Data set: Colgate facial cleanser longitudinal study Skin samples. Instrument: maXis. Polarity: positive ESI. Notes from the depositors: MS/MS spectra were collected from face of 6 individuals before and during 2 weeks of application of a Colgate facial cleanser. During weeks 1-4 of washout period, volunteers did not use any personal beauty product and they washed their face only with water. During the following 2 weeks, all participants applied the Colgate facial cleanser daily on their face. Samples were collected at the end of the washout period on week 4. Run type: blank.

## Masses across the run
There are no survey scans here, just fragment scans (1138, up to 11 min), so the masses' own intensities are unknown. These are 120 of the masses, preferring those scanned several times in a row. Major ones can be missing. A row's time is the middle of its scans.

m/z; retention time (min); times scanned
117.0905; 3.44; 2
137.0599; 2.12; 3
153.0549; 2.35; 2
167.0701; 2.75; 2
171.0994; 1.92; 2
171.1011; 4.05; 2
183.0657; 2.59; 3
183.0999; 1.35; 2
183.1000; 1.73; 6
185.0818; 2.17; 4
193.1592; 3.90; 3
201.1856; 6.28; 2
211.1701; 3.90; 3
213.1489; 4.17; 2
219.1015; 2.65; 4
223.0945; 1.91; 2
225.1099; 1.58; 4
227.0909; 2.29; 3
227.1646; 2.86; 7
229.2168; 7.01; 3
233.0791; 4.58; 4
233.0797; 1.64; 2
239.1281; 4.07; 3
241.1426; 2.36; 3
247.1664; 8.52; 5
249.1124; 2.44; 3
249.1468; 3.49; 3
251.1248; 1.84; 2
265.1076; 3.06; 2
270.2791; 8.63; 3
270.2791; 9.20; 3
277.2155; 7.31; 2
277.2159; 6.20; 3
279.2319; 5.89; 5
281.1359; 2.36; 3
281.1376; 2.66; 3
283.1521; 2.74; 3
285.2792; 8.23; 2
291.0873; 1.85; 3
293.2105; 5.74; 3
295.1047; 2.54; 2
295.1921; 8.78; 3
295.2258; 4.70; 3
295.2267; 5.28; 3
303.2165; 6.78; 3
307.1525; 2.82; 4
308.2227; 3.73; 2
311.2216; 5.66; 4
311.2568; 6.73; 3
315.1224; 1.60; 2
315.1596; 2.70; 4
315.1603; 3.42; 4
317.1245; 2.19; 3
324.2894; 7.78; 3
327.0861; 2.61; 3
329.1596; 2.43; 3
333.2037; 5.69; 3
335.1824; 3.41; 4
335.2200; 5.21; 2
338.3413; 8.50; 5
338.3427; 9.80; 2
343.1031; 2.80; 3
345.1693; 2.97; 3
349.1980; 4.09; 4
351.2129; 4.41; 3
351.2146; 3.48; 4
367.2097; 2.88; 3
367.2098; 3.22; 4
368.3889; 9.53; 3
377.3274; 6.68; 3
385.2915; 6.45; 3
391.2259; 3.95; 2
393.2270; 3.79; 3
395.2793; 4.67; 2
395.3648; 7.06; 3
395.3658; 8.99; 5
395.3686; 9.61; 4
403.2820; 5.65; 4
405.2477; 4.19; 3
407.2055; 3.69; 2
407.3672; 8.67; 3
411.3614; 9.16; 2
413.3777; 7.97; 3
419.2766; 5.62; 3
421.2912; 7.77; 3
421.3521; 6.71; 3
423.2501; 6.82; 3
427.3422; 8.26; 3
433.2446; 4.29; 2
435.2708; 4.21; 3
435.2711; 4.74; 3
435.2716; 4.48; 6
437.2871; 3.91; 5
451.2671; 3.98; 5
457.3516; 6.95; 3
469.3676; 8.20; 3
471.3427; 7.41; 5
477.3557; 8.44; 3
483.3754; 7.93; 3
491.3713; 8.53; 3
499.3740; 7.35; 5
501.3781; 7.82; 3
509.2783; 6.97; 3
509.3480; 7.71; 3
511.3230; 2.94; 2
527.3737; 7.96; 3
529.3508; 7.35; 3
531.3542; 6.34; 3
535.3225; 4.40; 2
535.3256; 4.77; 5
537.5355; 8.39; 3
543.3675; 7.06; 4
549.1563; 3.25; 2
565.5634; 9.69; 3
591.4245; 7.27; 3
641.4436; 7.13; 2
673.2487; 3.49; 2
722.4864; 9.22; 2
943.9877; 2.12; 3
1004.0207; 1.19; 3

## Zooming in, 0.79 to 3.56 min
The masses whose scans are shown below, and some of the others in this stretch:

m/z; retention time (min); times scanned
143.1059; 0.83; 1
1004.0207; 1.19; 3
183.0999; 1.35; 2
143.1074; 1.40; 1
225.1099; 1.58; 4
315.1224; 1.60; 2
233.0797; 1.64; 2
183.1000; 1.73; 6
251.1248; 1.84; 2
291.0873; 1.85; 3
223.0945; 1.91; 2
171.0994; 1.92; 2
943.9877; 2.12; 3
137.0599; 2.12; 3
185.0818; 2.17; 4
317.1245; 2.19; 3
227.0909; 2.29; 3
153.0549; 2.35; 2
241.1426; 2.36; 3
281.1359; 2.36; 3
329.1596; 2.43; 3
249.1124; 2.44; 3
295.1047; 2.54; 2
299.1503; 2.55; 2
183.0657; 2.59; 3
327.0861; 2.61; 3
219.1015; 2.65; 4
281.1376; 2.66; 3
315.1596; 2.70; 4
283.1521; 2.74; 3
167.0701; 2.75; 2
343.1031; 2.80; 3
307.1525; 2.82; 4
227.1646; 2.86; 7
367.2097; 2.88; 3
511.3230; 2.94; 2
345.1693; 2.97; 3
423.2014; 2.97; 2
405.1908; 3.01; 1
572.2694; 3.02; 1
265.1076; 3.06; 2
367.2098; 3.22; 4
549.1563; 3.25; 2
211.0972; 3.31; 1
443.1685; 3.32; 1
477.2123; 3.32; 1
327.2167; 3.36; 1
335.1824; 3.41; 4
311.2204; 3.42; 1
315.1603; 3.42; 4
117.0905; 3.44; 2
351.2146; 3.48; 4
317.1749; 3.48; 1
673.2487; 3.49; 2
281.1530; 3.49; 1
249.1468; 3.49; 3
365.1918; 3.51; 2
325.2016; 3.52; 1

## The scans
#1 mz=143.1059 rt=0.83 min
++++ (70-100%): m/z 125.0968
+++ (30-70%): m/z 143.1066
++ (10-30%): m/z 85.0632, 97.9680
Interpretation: Ion C8H15O2+, likely [M+H]+ of C8H14O2; structure open.
Assigned peaks:
  m/z 125.0968 C8H13O+ (loss of H2O)
  m/z 143.1066 C8H15O2+ (precursor)
Structure candidates for C8H14O2 [M+H]+, most likely first:
  5% 2,7-dimethyl-6,8-dioxabicyclo[3.2.1]octane, CC1CCC2OC(C)C1O2
  5% 1-(2-methyloxolan-2-yl)propan-1-one, CCC(=O)C1(C)CCCO1
  90% none of these

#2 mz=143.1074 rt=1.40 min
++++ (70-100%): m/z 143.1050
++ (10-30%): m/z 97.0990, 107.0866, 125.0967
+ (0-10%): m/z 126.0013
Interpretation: Ion C8H15O2+, likely [M+H]+ of C8H14O2; structure open.
Assigned peaks:
  m/z 107.0866 C8H11+ (loss of 2 H2O)
  m/z 125.0967 C8H13O+ (loss of H2O)
  m/z 143.1050 C8H15O2+ (precursor)
Structure candidates for C8H14O2 [M+H]+, most likely first:
  24% gamma-Octanolactone, CCCCC1CCC(=O)O1
  6% CCCC1CCCC(=O)O1
  70% none of these

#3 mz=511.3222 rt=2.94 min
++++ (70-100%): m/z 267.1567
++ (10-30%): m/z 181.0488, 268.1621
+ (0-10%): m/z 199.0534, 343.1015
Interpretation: Ion formula C26H48NaO8+; adduct and structure open.
Assigned peaks:
  m/z 181.0488 C9H9O4+

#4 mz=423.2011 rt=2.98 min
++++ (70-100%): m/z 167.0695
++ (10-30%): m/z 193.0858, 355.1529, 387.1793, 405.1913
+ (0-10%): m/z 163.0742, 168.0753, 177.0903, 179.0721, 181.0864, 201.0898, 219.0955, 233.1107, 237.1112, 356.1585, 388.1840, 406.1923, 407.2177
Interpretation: Ion formula C22H31O8+; adduct and structure open. Possibly formed in the source.
Assigned peaks:
  m/z 163.0742 C10H11O2+
  m/z 167.0695 C9H11O3+
  m/z 177.0903 C11H13O2+
  m/z 181.0864 C10H13O3+
  m/z 193.0858 C11H13O3+
  m/z 237.1112 C13H17O4+ (loss of C9H14O4)
  m/z 355.1529 C21H23O5+
  m/z 387.1793 C22H27O6+ (loss of 2 H2O)
  m/z 405.1913 C22H29O7+ (loss of H2O)

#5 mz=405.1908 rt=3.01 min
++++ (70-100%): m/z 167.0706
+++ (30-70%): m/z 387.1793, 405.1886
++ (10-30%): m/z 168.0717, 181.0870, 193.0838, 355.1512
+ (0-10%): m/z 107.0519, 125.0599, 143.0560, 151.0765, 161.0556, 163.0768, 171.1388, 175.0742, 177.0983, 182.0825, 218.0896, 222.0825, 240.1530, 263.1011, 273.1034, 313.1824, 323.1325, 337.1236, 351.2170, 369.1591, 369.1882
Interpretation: Ion formula C22H29O7+; adduct and structure open. Possibly formed in the source.
Assigned peaks:
  m/z 125.0599 C7H9O2+
  m/z 167.0706 C9H11O3+
  m/z 171.1388 C10H19O2+
  m/z 175.0742 C11H11O2+
  m/z 181.0870 C10H13O3+
  m/z 355.1512 C21H23O5+
  m/z 387.1793 C22H27O6+ (loss of H2O)
  m/z 405.1886 C22H29O7+ (precursor)

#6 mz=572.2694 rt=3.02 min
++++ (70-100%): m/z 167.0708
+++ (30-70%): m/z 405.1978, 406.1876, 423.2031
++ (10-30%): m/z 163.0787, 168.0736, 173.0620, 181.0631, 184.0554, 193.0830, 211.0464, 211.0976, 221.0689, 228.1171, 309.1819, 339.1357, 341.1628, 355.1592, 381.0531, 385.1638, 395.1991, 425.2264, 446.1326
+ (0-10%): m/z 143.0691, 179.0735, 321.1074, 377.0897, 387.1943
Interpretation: Ion formula C27H42NO12+; adduct and structure open.
Assigned peaks:
  m/z 143.0691 C7H11O3+
  m/z 167.0708 C9H11O3+
  m/z 181.0631 C13H9O+
  m/z 211.0976 C11H15O4+
  m/z 309.1819 C21H25O2+
  m/z 355.1592 C14H27O10+
  m/z 405.1978 C15H33O12+ (loss of C12H9N)
  m/z 406.1876 C21H28NO7+ (loss of C6H14O5)

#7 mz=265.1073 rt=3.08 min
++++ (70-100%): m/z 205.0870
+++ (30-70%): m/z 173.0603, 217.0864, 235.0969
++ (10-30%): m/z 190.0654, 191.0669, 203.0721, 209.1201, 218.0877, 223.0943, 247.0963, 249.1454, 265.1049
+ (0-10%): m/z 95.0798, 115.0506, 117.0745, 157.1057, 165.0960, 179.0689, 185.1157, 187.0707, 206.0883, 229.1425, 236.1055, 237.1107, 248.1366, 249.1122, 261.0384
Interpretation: Ion formula C14H17O5+; adduct and structure open.
Assigned peaks:
  m/z 173.0603 C11H9O2+ (loss of C3H8O3)
  m/z 179.0689 C10H11O3+ (loss of C4H6O2)
  m/z 205.0870 C12H13O3+ (loss of C2H4O2)
  m/z 217.0864 C13H13O3+ (loss of CH4O2)
  m/z 223.0943 C12H15O4+ (loss of C2H2O)
  m/z 235.0969 C13H15O4+ (loss of CH2O)
  m/z 237.1107 C13H17O4+ (loss of CO)
  m/z 247.0963 C14H15O4+ (loss of H2O)
  m/z 265.1049 C14H17O5+ (precursor)

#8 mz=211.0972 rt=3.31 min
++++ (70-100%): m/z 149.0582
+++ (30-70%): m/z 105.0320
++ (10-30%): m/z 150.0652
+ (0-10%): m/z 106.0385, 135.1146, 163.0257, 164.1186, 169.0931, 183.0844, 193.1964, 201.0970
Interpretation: [M+H]+ of C11H14O4, probably 2-(2-Hydroxyethoxy)ethyl benzoate, O=C(OCCOCCO)c1ccccc1. A better scan would help confirm this.
Assigned peaks:
  m/z 149.0582 C9H9O2+ (*CCOC(=O)c1ccccc1)
Structure candidates for C11H14O4 [M+H]+, most likely first:
  77% 2-(2-Hydroxyethoxy)ethyl benzoate, O=C(OCCOCCO)c1ccccc1
  23% none of these

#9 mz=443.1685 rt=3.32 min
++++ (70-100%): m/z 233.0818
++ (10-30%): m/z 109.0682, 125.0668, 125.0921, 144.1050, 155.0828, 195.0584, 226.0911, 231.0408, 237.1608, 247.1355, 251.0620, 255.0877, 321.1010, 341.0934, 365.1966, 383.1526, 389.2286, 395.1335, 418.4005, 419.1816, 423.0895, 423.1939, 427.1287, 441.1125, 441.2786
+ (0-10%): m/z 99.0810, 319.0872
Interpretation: Comes out with scan 8, and the two masses fit one molecule, C11H14O4, as [M+H]+ there and [2M+Na]+ here. That would make the ion C22H28NaO8+.

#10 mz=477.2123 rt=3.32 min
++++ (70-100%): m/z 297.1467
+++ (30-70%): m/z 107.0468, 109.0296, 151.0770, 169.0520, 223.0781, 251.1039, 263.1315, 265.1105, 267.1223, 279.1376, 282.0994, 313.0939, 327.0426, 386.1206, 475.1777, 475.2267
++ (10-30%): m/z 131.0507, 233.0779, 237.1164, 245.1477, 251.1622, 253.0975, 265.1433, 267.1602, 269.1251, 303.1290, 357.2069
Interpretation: Ion formula C25H33O9+; adduct and structure open. A better scan would help confirm this. Much of the strong signal is not assigned to this ion.

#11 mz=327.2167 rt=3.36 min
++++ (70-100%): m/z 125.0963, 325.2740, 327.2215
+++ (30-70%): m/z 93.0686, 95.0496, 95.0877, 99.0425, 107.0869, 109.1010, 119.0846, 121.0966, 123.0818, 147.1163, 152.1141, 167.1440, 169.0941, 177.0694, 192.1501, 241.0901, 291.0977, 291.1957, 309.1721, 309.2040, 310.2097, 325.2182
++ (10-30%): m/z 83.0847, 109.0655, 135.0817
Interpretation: Losses from the precursor: 2 H2O to 291.1957. Low-mass fragments fit 167.1440 C11H19O+, 147.1163 C11H15+, 109.1010 C8H13+, 109.0655 C7H9O+, 83.0847 C6H11+. Formula: undetermined. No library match.

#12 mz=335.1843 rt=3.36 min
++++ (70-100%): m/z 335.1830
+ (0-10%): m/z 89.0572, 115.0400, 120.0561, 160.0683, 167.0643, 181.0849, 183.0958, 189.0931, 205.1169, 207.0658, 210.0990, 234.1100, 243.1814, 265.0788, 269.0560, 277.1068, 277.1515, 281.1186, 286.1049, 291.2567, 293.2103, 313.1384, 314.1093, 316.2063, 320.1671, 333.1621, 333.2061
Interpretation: Ion formula probably C19H27O5+. A better scan would help confirm this.

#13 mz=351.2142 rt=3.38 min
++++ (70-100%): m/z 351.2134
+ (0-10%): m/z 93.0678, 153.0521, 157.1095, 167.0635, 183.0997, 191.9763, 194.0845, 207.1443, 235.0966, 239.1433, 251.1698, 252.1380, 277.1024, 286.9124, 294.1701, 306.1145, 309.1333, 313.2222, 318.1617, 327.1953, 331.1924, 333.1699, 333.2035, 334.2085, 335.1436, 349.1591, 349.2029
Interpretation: Ion formula probably C20H31O5+. A better scan would help confirm this.

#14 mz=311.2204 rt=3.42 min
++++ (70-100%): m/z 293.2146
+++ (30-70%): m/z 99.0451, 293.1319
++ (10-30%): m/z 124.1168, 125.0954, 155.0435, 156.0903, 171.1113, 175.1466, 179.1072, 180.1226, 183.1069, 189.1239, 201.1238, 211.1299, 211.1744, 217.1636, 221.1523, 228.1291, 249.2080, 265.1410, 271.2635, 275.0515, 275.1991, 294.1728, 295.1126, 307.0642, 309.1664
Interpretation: Ion formula probably C18H31O4+. Much of the strong signal is not assigned to this ion.

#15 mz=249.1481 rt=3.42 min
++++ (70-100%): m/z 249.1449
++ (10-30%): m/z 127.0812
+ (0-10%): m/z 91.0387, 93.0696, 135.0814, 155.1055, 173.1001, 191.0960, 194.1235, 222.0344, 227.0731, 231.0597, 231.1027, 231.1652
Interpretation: Low-mass fragments fit 135.0814 C9H11O+, 93.0696 C7H9+, 91.0387 C3H7O3+. Formula: undetermined. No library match.

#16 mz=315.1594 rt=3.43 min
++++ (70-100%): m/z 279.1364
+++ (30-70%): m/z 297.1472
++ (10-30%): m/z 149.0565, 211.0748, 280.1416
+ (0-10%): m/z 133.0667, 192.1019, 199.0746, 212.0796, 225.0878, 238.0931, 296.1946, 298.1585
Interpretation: Ion C19H23O4+, likely [M+H]+ of C19H22O4; structure open. A better scan would help confirm this.
Assigned peaks:
  m/z 199.0746 C13H11O2+ (loss of C6H12O2)
  m/z 211.0748 C14H11O2+ (loss of C5H12O2)
  m/z 279.1364 C19H19O2+ (loss of 2 H2O)
  m/z 297.1472 C19H21O3+ (loss of H2O)

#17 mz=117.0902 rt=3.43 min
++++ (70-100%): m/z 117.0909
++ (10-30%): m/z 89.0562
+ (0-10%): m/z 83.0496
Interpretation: Ion C6H13O2+, likely [M+H]+ of C6H12O2; structure open.

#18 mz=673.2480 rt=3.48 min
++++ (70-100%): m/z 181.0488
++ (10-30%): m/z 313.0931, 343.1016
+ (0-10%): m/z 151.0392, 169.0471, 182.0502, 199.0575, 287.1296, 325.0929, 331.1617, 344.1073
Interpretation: Ion formula probably C34H41O14+.
Assigned peaks:
  m/z 151.0392 C8H7O3+
  m/z 181.0488 C9H9O4+
  m/z 313.0931 C14H17O8+
  m/z 325.0929 C15H17O8+
  m/z 331.1617 C12H27O10+
  m/z 343.1016 C15H19O9+

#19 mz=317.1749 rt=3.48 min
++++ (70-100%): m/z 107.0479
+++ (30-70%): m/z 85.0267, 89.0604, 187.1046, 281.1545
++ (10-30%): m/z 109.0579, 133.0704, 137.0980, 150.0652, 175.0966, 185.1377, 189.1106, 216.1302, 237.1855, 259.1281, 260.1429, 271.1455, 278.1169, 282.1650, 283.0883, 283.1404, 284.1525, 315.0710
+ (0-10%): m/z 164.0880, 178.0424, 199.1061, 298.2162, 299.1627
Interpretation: Ion C19H25O4+, likely [M+H]+ of C19H24O4; structure open.

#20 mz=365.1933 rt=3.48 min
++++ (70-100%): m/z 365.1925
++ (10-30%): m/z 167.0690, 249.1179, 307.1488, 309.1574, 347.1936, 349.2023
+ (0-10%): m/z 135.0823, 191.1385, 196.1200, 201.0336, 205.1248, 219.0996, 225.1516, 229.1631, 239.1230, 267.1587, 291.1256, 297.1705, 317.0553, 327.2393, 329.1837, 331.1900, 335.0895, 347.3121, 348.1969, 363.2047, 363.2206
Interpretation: Ion formula probably C20H29O6+. A better scan would help confirm this.

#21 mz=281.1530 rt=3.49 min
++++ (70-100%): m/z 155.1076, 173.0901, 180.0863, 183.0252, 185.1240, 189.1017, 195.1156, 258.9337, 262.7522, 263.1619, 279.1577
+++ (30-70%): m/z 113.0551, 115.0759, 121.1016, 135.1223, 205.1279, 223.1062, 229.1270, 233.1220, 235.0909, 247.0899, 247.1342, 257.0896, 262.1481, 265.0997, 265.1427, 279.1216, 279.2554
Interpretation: Ion formula probably C19H21O2+. A better scan would help confirm this. Much of the strong signal is not assigned to this ion.

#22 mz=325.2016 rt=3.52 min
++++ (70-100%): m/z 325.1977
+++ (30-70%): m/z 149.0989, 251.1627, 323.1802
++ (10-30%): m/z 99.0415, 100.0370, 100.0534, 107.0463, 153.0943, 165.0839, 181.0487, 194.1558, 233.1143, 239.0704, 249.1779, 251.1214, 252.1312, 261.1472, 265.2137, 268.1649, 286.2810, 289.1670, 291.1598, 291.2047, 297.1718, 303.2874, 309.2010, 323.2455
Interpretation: Ion formula probably C18H29O5+. A better scan would help confirm this. Much of the strong signal is not assigned to this ion.

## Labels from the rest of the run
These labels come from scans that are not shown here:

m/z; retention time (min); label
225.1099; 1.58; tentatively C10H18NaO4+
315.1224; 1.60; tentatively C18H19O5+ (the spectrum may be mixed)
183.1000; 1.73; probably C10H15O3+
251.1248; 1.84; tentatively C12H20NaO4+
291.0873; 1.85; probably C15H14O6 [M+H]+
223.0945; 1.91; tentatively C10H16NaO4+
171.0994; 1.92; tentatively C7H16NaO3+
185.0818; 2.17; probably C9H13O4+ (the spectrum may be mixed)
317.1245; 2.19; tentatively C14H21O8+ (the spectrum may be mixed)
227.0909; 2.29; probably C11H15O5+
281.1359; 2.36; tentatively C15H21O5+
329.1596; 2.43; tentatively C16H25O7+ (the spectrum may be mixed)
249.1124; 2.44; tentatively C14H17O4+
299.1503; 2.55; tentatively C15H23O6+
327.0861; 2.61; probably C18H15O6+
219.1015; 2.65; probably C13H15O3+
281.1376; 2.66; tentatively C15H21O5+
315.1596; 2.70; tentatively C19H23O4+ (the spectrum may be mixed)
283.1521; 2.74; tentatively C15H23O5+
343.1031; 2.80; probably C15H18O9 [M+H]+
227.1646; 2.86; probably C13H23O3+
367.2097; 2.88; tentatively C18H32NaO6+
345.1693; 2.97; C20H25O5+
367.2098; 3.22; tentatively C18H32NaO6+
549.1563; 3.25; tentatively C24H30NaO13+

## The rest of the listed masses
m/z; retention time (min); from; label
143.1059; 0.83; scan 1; probably C8H14O2 [M+H]+
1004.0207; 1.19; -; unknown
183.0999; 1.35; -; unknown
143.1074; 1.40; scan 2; probably C8H14O2 [M+H]+
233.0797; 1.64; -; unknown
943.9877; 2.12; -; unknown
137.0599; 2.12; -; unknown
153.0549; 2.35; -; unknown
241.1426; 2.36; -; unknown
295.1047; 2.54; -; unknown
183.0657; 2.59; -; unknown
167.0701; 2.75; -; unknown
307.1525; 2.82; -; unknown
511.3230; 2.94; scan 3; C26H48NaO8+
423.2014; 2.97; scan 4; C22H31O8+
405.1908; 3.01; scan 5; C22H29O7+
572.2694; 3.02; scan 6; C27H42NO12+
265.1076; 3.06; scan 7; C14H17O5+
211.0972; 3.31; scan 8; likely 2-(2-Hydroxyethoxy)ethyl benzoate, C11H14O4 [M+H]+, usually a lab contaminant
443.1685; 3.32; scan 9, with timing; probably [2M+Na]+ of the molecule that gives 211.0972 (likely 2-(2-Hydroxyethoxy)ethyl benzoate), usually a lab contaminant
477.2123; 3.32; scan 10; probably C25H33O9+ (the spectrum may be mixed)
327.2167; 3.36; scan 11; unknown
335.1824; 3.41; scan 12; tentatively C19H27O5+
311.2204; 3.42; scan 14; tentatively C18H31O4+ (the spectrum may be mixed)
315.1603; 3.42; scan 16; probably C19H22O4 [M+H]+
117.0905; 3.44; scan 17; probably C6H12O2 [M+H]+
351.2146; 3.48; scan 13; tentatively C20H31O5+
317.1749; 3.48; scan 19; probably C19H24O4 [M+H]+
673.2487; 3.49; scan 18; tentatively C34H41O14+
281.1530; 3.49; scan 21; tentatively C19H21O2+ (the spectrum may be mixed)
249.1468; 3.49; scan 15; unknown
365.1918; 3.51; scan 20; tentatively C20H29O6+
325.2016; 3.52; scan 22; tentatively C18H29O5+ (the spectrum may be mixed)

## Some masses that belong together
- At 3.31 min, 2 masses probably come from one molecule, likely 2-(2-Hydroxyethoxy)ethyl benzoate (C11H14O4), usually a lab contaminant: 211.0972 [M+H]+ and 443.1685 [2M+Na]+.